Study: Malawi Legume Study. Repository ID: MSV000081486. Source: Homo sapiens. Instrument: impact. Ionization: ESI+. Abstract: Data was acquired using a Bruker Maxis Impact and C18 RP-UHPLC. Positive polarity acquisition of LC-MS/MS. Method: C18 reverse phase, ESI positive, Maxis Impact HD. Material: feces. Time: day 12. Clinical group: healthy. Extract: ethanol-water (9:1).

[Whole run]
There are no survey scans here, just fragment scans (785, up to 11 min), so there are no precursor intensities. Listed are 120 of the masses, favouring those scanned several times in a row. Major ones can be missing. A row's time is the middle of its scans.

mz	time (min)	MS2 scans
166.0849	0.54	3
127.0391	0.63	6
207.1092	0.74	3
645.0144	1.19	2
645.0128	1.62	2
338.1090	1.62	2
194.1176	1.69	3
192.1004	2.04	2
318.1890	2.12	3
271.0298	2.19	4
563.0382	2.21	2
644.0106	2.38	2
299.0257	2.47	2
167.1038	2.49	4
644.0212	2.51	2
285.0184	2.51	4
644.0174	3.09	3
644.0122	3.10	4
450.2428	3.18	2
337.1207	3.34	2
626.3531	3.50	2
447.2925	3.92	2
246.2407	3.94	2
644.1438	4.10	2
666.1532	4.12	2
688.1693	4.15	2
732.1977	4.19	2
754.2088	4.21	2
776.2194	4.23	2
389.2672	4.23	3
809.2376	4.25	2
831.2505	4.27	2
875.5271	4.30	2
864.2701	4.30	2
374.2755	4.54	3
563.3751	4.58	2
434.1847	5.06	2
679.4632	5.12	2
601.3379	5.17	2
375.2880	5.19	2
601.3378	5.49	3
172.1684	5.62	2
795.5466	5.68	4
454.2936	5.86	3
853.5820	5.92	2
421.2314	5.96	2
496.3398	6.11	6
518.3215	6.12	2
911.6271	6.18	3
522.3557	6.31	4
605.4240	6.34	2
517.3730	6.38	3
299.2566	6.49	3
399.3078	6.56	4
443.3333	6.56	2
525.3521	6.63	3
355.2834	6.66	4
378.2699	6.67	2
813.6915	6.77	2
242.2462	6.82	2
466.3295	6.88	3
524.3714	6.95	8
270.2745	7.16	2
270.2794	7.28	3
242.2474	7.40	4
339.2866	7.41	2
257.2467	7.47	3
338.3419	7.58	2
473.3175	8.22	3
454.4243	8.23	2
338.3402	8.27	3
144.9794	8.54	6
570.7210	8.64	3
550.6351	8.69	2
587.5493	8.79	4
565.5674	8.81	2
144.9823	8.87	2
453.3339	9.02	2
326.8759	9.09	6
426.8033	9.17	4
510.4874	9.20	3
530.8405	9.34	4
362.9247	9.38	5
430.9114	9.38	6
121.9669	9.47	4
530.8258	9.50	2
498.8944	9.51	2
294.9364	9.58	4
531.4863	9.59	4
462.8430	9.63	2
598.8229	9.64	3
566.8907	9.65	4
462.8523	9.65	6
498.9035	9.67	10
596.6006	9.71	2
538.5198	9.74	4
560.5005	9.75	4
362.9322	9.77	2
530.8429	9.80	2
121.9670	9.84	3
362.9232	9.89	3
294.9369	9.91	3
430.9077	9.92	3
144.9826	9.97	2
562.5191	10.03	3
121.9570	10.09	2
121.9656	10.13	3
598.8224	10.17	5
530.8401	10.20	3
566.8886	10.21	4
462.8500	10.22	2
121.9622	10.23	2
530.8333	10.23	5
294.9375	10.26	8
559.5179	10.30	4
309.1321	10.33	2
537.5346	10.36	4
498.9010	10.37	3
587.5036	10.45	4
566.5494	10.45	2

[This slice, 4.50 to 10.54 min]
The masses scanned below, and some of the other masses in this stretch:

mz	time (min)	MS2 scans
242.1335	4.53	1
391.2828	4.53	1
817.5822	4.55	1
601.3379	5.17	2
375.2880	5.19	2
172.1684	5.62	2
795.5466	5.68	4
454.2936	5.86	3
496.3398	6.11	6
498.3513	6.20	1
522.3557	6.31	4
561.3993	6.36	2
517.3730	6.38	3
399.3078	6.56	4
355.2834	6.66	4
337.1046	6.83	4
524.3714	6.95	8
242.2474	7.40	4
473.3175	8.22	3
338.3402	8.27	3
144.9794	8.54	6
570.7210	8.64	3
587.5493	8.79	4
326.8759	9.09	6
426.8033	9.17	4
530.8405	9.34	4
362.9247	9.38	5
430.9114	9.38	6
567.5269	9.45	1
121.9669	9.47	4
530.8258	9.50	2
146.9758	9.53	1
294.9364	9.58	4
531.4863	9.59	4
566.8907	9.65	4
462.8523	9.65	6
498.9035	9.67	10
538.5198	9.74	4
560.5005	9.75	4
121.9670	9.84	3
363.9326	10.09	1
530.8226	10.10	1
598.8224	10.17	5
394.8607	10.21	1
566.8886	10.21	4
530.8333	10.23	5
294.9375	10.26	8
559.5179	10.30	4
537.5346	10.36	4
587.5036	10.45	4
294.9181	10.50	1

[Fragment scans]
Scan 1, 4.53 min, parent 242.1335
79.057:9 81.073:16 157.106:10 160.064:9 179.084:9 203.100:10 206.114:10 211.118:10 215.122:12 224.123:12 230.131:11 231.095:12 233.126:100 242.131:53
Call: Neutral losses: H2O to 224.123, HCN to 215.122.

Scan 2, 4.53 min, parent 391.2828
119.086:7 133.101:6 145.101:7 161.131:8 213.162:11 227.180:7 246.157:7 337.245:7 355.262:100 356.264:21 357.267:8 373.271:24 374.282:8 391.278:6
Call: Composition C24H39O4+; not identified further. Estimated probability 1.00.
Assigned peaks:
  119.086 C9H11+
  133.101 C10H13+
  145.101 C11H13+
  227.180 C17H23+
  355.262 C24H35O2+
  373.271 C24H37O3+

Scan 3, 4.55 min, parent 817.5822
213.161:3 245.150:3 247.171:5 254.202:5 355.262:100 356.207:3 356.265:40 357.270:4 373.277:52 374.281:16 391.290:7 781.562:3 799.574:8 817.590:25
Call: Composition C48H81O10+; not identified further. Estimated probability 1.00.
Assigned peaks:
  247.171 C16H23O2+
  355.262 C24H35O2+
  373.277 C24H37O3+
  799.574 C48H79O9+
  817.590 C48H81O10+ precursor

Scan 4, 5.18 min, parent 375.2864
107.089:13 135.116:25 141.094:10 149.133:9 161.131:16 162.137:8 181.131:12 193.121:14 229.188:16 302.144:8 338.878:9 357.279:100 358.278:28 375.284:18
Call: Composition C24H39O3+; not identified further. A better scan would help confirm this.

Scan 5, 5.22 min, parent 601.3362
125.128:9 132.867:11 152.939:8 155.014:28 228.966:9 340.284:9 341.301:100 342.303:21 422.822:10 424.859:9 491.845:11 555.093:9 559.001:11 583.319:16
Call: Ion formula probably C27H54O12P+. A better scan would help confirm this.

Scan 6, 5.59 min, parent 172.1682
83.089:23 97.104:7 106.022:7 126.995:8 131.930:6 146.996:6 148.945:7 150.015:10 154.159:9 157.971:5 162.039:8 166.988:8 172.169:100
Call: Ion formula probably C10H22NO+. A better scan would help confirm this.

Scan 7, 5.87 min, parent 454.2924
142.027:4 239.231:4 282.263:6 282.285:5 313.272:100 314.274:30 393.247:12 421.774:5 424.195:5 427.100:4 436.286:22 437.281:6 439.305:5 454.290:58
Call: Lipid: LPE 16:0 (C21H44NO7P, [M+H]+).
Assigned peaks:
  142.027 C2H9NO4P+
  313.272 C19H37O3+
  436.286 C21H43NO6P+
  454.290 C21H45NO7P+ precursor

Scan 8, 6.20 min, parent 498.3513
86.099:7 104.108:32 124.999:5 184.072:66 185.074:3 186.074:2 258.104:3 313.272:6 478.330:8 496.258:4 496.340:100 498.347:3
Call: Ion formula probably C24H51NO7P+. The selected precursor is its M+2 isotope peak. Estimated probability 0.78.

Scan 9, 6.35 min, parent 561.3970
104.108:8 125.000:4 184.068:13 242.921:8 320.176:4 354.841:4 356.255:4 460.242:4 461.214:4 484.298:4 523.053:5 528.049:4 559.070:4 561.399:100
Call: Small ions: 104.108 C5H14NO+.

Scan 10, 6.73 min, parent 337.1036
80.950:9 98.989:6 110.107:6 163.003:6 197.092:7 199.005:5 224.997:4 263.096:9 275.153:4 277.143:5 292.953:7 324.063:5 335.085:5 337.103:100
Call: Composition C18H18NaO5+; not identified further. This ion alone may not settle the call.

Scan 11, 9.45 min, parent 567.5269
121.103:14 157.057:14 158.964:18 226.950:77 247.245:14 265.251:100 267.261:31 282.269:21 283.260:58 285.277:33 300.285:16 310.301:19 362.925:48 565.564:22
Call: Not annotated.

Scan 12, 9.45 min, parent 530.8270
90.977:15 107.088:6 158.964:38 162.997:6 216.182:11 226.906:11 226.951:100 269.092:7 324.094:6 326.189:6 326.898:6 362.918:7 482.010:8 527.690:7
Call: Reads as inorganic or metal-containing ion. A better scan would help confirm this. Estimated probability 0.67.

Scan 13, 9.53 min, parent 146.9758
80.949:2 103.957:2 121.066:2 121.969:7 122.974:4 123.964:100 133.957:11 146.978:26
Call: Reads as inorganic or metal-containing ion. Estimated probability 0.80.

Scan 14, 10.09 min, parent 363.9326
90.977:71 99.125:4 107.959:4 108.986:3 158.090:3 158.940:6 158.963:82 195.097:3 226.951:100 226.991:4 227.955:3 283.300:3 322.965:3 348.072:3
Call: Reads as inorganic or metal-containing ion. Estimated probability 0.80.

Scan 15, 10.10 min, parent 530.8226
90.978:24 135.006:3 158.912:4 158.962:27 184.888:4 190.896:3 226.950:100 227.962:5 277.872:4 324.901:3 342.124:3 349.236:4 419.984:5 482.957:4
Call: Reads as inorganic or metal-containing ion. Estimated probability 0.80.

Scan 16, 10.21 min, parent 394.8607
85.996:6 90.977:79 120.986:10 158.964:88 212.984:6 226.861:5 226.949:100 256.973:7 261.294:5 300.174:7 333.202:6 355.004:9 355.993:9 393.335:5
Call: Reads as inorganic or metal-containing ion. Estimated probability 0.80.

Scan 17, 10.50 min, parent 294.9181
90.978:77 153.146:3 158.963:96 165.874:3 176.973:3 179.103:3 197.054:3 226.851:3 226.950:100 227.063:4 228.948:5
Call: Reads as inorganic or metal-containing ion. A better scan would help confirm this. Estimated probability 0.59.

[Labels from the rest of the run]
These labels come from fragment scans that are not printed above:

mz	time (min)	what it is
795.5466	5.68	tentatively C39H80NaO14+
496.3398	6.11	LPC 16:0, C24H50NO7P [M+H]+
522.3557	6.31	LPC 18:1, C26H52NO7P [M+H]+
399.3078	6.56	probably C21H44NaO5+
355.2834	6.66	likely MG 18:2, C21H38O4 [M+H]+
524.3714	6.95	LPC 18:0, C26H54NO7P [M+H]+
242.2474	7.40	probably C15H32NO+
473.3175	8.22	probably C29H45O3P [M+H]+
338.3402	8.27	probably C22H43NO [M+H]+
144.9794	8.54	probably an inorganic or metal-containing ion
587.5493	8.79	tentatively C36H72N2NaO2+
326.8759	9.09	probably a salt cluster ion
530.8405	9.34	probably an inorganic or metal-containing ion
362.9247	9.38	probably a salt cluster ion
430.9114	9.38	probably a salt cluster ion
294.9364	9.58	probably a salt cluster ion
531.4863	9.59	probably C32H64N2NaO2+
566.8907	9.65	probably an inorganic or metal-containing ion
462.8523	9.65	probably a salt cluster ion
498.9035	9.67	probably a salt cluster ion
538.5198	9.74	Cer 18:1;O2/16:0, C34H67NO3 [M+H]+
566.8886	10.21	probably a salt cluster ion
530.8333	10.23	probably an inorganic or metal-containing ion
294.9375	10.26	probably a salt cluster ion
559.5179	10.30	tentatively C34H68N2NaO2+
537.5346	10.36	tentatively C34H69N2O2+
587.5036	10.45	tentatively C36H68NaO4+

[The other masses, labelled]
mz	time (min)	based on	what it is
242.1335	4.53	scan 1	unknown
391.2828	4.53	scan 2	C24H39O4+
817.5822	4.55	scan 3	C48H81O10+
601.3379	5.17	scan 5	tentatively C27H54O12P+
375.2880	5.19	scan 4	probably C24H39O3+
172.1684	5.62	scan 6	tentatively C10H22NO+
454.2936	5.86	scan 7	LPE 16:0, C21H44NO7P [M+H]+
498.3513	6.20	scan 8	perhaps an isotope peak of C24H51NO7P+
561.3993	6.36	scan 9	unknown
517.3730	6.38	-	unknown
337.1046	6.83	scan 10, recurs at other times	probably C18H18NaO5+ (perhaps background, or a peak's tail)
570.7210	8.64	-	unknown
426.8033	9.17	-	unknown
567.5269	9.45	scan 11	unknown
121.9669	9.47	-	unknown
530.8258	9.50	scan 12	probably an inorganic or metal-containing ion
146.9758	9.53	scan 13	probably an inorganic or metal-containing ion
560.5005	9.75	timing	probably [M+Na]+ of the molecule that gives 538.5198 (Cer 18:1;O2/16:0)
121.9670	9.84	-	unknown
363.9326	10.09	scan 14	probably an inorganic or metal-containing ion
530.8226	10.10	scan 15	probably an inorganic or metal-containing ion
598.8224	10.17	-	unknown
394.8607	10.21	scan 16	probably an inorganic or metal-containing ion
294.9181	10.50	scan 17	probably an inorganic or metal-containing ion

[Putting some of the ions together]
- At 9.74 min, 2 masses probably come from one molecule, Cer 18:1;O2/16:0 (C34H67NO3): 538.5198 [M+H]+ and 560.5005 [M+Na]+.